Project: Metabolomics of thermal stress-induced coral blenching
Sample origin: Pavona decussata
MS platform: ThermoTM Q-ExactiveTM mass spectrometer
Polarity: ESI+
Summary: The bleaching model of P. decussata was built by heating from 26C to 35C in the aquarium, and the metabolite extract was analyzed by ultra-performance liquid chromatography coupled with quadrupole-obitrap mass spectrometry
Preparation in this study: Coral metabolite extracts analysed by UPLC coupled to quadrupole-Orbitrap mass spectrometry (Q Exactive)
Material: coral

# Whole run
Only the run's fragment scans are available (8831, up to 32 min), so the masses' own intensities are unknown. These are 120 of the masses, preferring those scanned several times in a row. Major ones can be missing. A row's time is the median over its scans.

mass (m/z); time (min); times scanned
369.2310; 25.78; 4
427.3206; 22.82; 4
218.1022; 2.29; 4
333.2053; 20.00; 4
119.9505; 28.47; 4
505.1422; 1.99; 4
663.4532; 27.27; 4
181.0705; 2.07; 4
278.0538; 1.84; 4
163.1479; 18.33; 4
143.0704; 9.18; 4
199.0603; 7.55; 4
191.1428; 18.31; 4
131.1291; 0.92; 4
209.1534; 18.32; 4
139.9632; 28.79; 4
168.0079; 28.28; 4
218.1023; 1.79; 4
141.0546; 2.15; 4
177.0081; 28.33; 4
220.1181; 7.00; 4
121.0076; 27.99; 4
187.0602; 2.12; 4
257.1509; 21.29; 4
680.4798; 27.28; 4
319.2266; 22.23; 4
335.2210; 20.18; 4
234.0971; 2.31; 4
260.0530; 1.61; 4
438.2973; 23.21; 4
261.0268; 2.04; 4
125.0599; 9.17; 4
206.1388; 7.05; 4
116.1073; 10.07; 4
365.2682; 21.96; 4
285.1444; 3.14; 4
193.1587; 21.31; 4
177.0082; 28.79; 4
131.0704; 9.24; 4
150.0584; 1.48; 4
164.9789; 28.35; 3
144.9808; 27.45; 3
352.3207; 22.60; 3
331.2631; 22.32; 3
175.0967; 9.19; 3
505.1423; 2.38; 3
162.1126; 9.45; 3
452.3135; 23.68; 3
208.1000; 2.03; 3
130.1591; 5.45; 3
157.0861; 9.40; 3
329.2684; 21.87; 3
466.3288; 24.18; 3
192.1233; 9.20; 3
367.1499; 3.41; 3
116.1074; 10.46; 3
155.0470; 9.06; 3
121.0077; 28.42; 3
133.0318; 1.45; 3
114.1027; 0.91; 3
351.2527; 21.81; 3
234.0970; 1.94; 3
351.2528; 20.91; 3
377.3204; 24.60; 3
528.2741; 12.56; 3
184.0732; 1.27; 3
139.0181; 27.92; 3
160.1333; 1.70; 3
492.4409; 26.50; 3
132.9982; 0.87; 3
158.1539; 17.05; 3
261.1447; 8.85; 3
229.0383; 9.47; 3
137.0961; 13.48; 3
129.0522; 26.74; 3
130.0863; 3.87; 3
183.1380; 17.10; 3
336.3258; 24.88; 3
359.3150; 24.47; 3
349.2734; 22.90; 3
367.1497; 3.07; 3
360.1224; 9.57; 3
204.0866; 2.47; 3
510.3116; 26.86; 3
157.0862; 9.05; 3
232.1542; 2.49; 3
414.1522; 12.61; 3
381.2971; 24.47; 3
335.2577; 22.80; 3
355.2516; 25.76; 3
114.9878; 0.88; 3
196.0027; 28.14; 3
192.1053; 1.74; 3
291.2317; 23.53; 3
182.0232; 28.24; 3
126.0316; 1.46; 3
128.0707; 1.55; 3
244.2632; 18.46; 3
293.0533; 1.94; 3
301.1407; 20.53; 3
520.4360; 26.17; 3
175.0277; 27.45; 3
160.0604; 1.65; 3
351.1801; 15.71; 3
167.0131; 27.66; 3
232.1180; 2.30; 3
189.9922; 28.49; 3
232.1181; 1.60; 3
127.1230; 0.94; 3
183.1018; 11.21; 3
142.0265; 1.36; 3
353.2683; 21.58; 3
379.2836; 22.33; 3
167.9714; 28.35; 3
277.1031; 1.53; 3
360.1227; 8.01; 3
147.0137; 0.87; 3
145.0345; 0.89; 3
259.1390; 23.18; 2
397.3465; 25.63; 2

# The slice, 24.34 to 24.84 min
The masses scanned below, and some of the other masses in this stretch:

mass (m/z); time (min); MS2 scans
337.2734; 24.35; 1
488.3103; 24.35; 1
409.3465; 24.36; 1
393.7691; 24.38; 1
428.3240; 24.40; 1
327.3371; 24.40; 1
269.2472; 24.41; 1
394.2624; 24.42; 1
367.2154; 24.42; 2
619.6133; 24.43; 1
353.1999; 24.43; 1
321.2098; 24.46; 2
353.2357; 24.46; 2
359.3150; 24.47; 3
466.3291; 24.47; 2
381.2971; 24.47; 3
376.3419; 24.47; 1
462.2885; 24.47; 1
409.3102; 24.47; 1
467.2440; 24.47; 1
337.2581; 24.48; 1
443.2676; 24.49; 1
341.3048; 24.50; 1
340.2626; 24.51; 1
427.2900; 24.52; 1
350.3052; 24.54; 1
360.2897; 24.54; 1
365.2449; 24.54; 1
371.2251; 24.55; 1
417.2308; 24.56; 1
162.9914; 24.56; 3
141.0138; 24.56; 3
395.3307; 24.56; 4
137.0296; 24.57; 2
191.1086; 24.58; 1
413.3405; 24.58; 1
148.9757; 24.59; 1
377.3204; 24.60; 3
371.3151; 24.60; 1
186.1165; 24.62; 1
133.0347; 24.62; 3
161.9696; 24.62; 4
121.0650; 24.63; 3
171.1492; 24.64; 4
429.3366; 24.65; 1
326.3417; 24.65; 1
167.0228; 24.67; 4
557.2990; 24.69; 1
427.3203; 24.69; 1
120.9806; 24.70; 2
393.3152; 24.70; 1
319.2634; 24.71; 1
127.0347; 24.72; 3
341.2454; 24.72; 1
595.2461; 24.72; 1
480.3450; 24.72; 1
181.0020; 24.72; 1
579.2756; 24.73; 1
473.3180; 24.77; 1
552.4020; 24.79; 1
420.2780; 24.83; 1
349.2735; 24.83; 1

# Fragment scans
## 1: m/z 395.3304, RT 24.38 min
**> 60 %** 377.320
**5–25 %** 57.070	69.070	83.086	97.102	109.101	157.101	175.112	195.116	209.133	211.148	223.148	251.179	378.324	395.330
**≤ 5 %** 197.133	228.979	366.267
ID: The ion is C28H43O+.
Annotated peaks:
  57.070 = C4H9+
  69.070 = C5H9+
  83.086 = C6H11+
  97.102 = C7H13+
  109.101 = C8H13+
  157.101 = C12H13+
  175.112 = C12H15O+
  195.116 = C15H15+
  197.133 = C15H17+
  209.133 = C16H17+
  211.148 = C16H19+
  223.148 = C17H19+
  251.179 = C19H23+
  377.320 = C28H41+ loss of H2O
  395.330 = C28H43O+ precursor

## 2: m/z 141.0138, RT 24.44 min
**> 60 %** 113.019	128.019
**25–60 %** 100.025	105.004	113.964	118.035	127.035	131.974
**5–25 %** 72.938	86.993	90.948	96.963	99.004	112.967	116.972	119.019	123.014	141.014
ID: Likely inorganic or metal-containing ion. A better scan would help confirm this.

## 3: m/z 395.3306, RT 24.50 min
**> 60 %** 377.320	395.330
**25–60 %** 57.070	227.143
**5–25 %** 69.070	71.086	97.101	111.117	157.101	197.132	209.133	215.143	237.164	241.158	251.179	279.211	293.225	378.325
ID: The ion is C28H43O+.
Annotated peaks:
  57.070 = C4H9+
  69.070 = C5H9+
  71.086 = C5H11+
  97.101 = C7H13+
  111.117 = C8H15+
  157.101 = C12H13+
  197.132 = C15H17+
  209.133 = C16H17+
  215.143 = C15H19O+
  227.143 = C16H19O+
  237.164 = C18H21+
  241.158 = C17H21O+
  251.179 = C19H23+
  279.211 = C21H27+
  377.320 = C28H41+ loss of H2O
  395.330 = C28H43O+ precursor

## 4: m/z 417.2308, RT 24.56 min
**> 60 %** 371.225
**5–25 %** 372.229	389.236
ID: Ranked ion formulas (unconfirmed): C21H37O6S+ 0.18. Losses from the precursor: CO to 389.236, CH2O2 to 371.225.

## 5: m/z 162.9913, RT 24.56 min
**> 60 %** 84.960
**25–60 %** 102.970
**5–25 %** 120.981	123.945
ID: Likely inorganic or metal-containing ion.

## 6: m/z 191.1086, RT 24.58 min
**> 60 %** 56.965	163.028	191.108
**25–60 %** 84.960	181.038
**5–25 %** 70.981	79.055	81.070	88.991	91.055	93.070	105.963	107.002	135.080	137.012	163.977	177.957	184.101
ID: Low-mass fragments fit 135.080 C9H11O+, 93.070 C7H9+, 91.055 C7H7+, 81.070 C6H9+, 79.055 C6H7+. Often a marker: 91.055 (benzyl or tropylium); isomers are possible.

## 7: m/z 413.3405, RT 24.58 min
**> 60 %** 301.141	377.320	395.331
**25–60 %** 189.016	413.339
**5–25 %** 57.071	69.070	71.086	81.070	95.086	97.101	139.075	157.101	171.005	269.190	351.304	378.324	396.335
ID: Tentative composition C28H45O2+. A better scan would help confirm this.
Annotated peaks:
  57.071 = C4H9+
  69.070 = C5H9+
  71.086 = C5H11+
  81.070 = C6H9+
  95.086 = C7H11+
  97.101 = C7H13+
  139.075 = C8H11O2+
  157.101 = C12H13+
  269.190 = C19H25O+
  351.304 = C26H39+ loss of C2H6O2
  377.320 = C28H41+ loss of 2 H2O
  395.331 = C28H43O+ loss of H2O
  413.339 = C28H45O2+ precursor
Possible structures for C28H44O2 [M+H]+ (probability):
  1alpha-hydroxyvitamin D2, C=C1C(=CC=C2CCCC3(C)C2CCC3C(C)C=CC(C)C(C)C)CC(O)CC1O 0.24
  25-hydroxyvitamin D2, C=C1CCC(O)CC1=CC=C1CCCC2(C)C1CCC2C(C)C=CC(C)C(C)(C)O 0.11
  5,6-Epoxyergosterol, CC(C)C(C)C=CC(C)C1CCC2C3=CC4OC45CC(O)CCC5(C)C3CCC21C 0.03
  none of these 0.62

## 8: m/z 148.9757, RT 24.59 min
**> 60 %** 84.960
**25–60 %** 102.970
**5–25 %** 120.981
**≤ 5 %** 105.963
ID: Losses from the precursor: CO to 120.981, CH2O2 to 102.970, CH2O2 + H2O to 84.960.

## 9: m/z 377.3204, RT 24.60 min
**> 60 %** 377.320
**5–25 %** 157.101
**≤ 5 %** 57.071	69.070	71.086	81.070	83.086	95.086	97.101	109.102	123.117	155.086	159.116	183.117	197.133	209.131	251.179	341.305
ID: The ion is C28H41+. Class: Steroids and steroid derivatives.
Annotated peaks:
  57.071 = C4H9+
  69.070 = C5H9+
  71.086 = C5H11+
  81.070 = C6H9+
  83.086 = C6H11+
  95.086 = C7H11+
  97.101 = C7H13+
  109.102 = C8H13+
  123.117 = C9H15+
  155.086 = C12H11+
  157.101 = C12H13+
  159.116 = C12H15+
  183.117 = C14H15+
  197.133 = C15H17+
  251.179 = C19H23+
  377.320 = C28H41+ precursor

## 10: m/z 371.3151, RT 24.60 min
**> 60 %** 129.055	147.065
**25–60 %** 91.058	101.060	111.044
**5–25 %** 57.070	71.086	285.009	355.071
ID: [M+H]+, C22H42O4, CCCCC(CC)COC(=O)CCCCC(=O)OCC(CC)CCCC, Di(2-ethylhexyl) adipate [level 2] No standard was run, so an isomer is possible.
Annotated peaks:
  57.070 = C4H9+ from *CCCC
  71.086 = C5H11+
  101.060 = C5H9O2+
  111.044 = C6H7O2+
  129.055 = C6H9O3+
  147.065 = C6H11O4+

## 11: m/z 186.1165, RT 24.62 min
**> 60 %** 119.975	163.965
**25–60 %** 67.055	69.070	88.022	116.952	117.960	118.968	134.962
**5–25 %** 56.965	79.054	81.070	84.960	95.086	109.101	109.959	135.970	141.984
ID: Low-mass fragments fit 109.101 C8H13+.

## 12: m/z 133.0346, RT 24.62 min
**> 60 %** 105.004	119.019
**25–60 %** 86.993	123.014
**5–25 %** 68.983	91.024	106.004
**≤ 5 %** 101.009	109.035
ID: Likely magnesium adduct ion: MgC3H9O4+.

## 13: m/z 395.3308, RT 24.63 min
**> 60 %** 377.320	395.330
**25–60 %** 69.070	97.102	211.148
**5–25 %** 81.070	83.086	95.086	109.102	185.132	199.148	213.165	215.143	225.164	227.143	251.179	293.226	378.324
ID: The ion is C28H43O+. Class: Steroids and steroid derivatives.
Annotated peaks:
  69.070 = C5H9+
  81.070 = C6H9+
  83.086 = C6H11+
  95.086 = C7H11+
  97.102 = C7H13+
  109.102 = C8H13+
  185.132 = C14H17+
  199.148 = C15H19+
  211.148 = C16H19+
  213.165 = C16H21+
  215.143 = C15H19O+
  225.164 = C17H21+
  227.143 = C16H19O+
  251.179 = C19H23+
  293.226 = C22H29+
  377.320 = C28H41+ loss of H2O
  395.330 = C28H43O+ precursor

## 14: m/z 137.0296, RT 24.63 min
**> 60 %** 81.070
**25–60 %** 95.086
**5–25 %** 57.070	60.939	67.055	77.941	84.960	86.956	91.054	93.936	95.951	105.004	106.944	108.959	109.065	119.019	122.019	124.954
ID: Losses from the precursor: H2O to 119.019. Low-mass fragments fit 91.054 C7H7+.

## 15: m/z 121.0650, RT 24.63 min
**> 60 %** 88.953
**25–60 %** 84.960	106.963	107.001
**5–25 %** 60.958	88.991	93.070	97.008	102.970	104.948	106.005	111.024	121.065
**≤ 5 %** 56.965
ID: Tentative composition C8H9O+. This spectrum alone may not be enough to confirm it. Some main peaks are unassigned, so the spectrum may be mixed.

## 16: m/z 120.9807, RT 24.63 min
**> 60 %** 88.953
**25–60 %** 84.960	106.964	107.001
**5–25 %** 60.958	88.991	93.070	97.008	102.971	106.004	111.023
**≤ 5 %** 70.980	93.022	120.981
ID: Losses from the precursor: 2 H2O to 84.960.

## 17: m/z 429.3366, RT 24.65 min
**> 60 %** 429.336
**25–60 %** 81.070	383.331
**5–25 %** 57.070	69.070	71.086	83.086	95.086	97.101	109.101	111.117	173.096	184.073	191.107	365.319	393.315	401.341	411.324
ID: Losses from the precursor: CO to 401.341. Low-mass fragments fit 111.117 C8H15+, 109.101 C8H13+, 97.101 C7H13+, 95.086 C7H11+, 83.086 C6H11+, 81.070 C6H9+, 71.086 C5H11+, 69.070 C5H9+, 57.070 C4H9+.

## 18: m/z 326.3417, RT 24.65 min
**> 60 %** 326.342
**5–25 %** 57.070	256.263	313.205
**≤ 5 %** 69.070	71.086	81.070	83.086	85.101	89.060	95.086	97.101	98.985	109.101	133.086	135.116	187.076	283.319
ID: Tentative composition C21H44NO+.
Annotated peaks:
  57.070 = C4H9+
  69.070 = C5H9+
  71.086 = C5H11+
  81.070 = C6H9+
  83.086 = C6H11+
  85.101 = C6H13+
  95.086 = C7H11+
  97.101 = C7H13+
  109.101 = C8H13+
  135.116 = C10H15+
  256.263 = C16H34NO+ loss of C5H10
  326.342 = C21H44NO+ precursor

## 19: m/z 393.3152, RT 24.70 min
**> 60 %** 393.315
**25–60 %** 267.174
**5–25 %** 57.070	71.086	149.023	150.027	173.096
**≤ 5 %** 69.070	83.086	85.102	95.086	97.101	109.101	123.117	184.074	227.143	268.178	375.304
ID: Tentative composition C28H41O+.
Annotated peaks:
  57.070 = C4H9+
  69.070 = C5H9+
  71.086 = C5H11+
  83.086 = C6H11+
  85.102 = C6H13+
  95.086 = C7H11+
  97.101 = C7H13+
  109.101 = C8H13+
  123.117 = C9H15+
  173.096 = C12H13O+
  227.143 = C16H19O+
  267.174 = C19H23O+
  393.315 = C28H41O+ precursor

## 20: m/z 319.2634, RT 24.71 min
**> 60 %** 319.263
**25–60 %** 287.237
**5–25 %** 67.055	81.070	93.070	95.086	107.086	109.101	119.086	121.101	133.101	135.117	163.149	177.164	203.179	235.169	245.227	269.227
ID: Lipid FA 20:4 methyl ester (C21H34O2, [M+H]+), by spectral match.
Annotated peaks:
  93.070 = C7H9+
  95.086 = C7H11+
  107.086 = C8H11+
  109.101 = C8H13+
  119.086 = C9H11+
  121.101 = C9H13+
  133.101 = C10H13+
  135.117 = C10H15+
  163.149 = C12H19+
  177.164 = C13H21+
  203.179 = C15H23+
  235.169 = C15H23O2+ loss of C6H12
  245.227 = C18H29+ loss of C3H6O2
  269.227 = C20H29+
  287.237 = C20H31O+ loss of CH4O
  319.263 = C21H35O2+ precursor

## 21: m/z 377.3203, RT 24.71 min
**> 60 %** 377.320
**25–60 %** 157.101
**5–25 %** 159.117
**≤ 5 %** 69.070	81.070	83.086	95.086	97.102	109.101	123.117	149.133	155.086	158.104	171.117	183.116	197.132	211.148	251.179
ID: The ion is C28H41+. Class: Steroids and steroid derivatives.
Annotated peaks:
  69.070 = C5H9+
  81.070 = C6H9+
  83.086 = C6H11+
  95.086 = C7H11+
  97.102 = C7H13+
  109.101 = C8H13+
  123.117 = C9H15+
  149.133 = C11H17+
  155.086 = C12H11+
  157.101 = C12H13+
  159.117 = C12H15+
  171.117 = C13H15+
  183.116 = C14H15+
  197.132 = C15H17+
  211.148 = C16H19+
  251.179 = C19H23+
  377.320 = C28H41+ precursor

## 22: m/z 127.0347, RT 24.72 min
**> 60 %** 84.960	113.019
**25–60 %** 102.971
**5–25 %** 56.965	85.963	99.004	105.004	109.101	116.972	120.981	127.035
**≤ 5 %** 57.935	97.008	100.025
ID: Losses from the precursor: C2H4 to 99.004.

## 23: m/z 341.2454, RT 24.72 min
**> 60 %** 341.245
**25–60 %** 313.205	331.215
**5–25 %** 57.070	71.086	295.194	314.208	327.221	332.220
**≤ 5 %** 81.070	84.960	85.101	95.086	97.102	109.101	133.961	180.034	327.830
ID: Elutes with scan 20, and together they fit one molecule, C21H34O2, as [M+H]+ there and [M+Na]+ here. The ion is then C21H34NaO2+.

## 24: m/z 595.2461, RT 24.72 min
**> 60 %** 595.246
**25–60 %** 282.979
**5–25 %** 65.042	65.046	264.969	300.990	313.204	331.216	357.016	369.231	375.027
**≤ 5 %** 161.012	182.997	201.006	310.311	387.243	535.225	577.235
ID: Losses from the precursor: H2O to 577.235, C2H4O2 to 535.225.

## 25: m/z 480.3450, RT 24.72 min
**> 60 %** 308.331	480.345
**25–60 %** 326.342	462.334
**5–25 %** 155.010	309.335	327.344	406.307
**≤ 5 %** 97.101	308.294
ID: Likely the lipid LPE O-19:1 (C24H50NO6P, [M+H]+).
Annotated peaks:
  97.101 = C7H13+
  155.010 = C3H8O5P+
  308.294 = C20H38NO+
  308.331 = C21H42N+
  326.342 = C21H44NO+
  406.307 = C21H45NO4P+ loss of C3H6O2
  462.334 = C24H49NO5P+ loss of H2O
  480.345 = C24H51NO6P+ precursor

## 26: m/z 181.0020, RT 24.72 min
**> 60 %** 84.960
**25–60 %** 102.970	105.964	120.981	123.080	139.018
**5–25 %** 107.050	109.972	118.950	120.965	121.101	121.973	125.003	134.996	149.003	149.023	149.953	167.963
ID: Likely calcium adduct ion: CaC4H8NO3Na+.

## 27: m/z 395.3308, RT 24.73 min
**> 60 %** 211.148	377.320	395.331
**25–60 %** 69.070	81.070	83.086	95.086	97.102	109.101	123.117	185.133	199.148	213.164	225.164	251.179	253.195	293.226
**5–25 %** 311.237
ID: The ion is C28H43O+. Class: Steroids and steroid derivatives.
Annotated peaks:
  69.070 = C5H9+
  81.070 = C6H9+
  83.086 = C6H11+
  95.086 = C7H11+
  97.102 = C7H13+
  109.101 = C8H13+
  123.117 = C9H15+
  185.133 = C14H17+
  199.148 = C15H19+
  211.148 = C16H19+
  213.164 = C16H21+
  225.164 = C17H21+
  251.179 = C19H23+
  253.195 = C19H25+
  293.226 = C22H29+
  311.237 = C22H31O+ loss of C6H12
  377.320 = C28H41+ loss of H2O
  395.331 = C28H43O+ precursor

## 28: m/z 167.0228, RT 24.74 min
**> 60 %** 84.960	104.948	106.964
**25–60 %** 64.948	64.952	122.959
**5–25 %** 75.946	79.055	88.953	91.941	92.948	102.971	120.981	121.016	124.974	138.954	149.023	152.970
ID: Likely inorganic or metal-containing ion.

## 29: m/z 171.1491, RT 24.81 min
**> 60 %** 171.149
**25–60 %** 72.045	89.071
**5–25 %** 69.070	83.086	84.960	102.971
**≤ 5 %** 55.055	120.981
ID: Tentatively 3-Cyclohexyl-1,1-dimethylurea, CN(C)C(=O)NC1CCCCC1 (C9H18N2O, [M+H]+).
Annotated peaks:
  55.055 = C4H7+
  69.070 = C5H9+
  72.045 = C3H6NO+ loss of C6H13N
  83.086 = C6H11+ loss of C3H8N2O
  89.071 = C3H9N2O+ loss of C6H10
  171.149 = C9H19N2O+ precursor
Possible structures for C9H18N2O [M+H]+ (probability):
  3-Cyclohexyl-1,1-dimethylurea, CN(C)C(=O)NC1CCCCC1 0.62
  none of these 0.38

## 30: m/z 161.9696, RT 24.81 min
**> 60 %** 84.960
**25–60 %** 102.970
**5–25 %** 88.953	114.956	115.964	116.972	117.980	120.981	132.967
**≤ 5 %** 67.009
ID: Likely inorganic or metal-containing ion.

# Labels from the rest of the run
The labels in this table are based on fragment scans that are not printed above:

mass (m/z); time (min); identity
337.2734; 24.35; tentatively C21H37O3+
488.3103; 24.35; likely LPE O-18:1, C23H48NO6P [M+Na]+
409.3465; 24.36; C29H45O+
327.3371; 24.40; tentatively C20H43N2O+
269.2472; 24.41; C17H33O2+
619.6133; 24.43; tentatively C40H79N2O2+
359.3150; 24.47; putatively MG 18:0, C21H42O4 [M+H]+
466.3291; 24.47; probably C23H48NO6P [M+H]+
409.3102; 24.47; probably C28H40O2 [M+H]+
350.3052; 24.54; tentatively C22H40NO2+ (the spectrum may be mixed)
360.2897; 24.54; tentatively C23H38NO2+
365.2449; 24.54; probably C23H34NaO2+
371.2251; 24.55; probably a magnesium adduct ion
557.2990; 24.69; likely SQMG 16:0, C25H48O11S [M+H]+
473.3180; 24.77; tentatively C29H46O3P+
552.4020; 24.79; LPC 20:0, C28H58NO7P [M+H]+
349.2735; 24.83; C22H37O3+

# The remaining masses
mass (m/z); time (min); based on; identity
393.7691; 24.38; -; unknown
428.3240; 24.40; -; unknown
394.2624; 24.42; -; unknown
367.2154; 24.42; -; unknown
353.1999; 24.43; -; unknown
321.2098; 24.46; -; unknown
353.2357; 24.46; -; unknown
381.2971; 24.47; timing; probably [M+Na]+ of the molecule that gives 359.3150 (putatively MG 18:0)
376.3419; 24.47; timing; probably [M+NH4]+ of the molecule that gives 359.3150 (putatively MG 18:0)
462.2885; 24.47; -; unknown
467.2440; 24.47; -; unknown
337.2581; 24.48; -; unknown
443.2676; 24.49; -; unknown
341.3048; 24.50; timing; probably [M+H-H2O]+ of the molecule that gives 359.3150 (putatively MG 18:0)
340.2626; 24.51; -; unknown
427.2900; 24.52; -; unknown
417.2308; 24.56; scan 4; unknown
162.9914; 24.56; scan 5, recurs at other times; probably an inorganic or metal-containing ion (perhaps background, or a peak's tail)
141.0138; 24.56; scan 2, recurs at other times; probably an inorganic or metal-containing ion (perhaps background, or a peak's tail)
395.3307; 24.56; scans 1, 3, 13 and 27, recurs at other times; C28H43O+ (perhaps background, or a peak's tail)
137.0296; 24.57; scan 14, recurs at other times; unknown (perhaps background, or a peak's tail)
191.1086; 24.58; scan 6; unknown
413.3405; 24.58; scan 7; tentatively C28H45O2+
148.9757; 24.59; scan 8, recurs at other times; unknown (perhaps background, or a peak's tail)
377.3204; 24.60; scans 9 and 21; C28H41+
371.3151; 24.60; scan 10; putatively Di(2-ethylhexyl) adipate, C22H42O4 [M+H]+, usually a lab contaminant
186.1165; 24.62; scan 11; unknown
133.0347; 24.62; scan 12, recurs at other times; probably a magnesium adduct ion (perhaps background, or a peak's tail)
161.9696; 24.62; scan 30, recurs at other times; probably an inorganic or metal-containing ion (perhaps background, or a peak's tail)
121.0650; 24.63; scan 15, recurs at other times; tentatively C8H9O+ (the spectrum may be mixed) (perhaps background, or a peak's tail)
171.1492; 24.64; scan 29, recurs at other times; tentatively 3-Cyclohexyl-1,1-dimethylurea, C9H18N2O [M+H]+ (perhaps background, or a peak's tail)
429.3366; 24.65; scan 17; unknown
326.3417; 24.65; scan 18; tentatively C21H44NO+
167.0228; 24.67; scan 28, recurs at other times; probably an inorganic or metal-containing ion (perhaps background, or a peak's tail)
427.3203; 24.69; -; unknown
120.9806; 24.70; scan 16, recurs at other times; unknown (perhaps background, or a peak's tail)
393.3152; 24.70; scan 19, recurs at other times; tentatively C28H41O+ (perhaps background, or a peak's tail)
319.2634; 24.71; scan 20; putatively FA 20:4 methyl ester, C21H34O2 [M+H]+
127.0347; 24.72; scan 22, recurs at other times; unknown (perhaps background, or a peak's tail)
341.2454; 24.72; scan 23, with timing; probably [M+Na]+ of the molecule that gives 319.2634 (putatively FA 20:4 methyl ester)
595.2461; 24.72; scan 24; unknown
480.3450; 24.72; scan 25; likely LPE O-19:1, C24H50NO6P [M+H]+
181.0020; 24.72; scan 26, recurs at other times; probably a calcium adduct ion (perhaps background, or a peak's tail)
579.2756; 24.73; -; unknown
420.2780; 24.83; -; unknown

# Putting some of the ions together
- At 24.47 min, 4 masses probably come from one molecule, putatively MG 18:0 (C21H42O4): 359.3150 [M+H]+, 381.2971 [M+Na]+, 376.3419 [M+NH4]+ and 341.3048 [M+H-H2O]+.
- At 24.71 min, 2 masses probably come from one molecule, putatively FA 20:4 methyl ester (C21H34O2): 319.2634 [M+H]+ and 341.2454 [M+Na]+.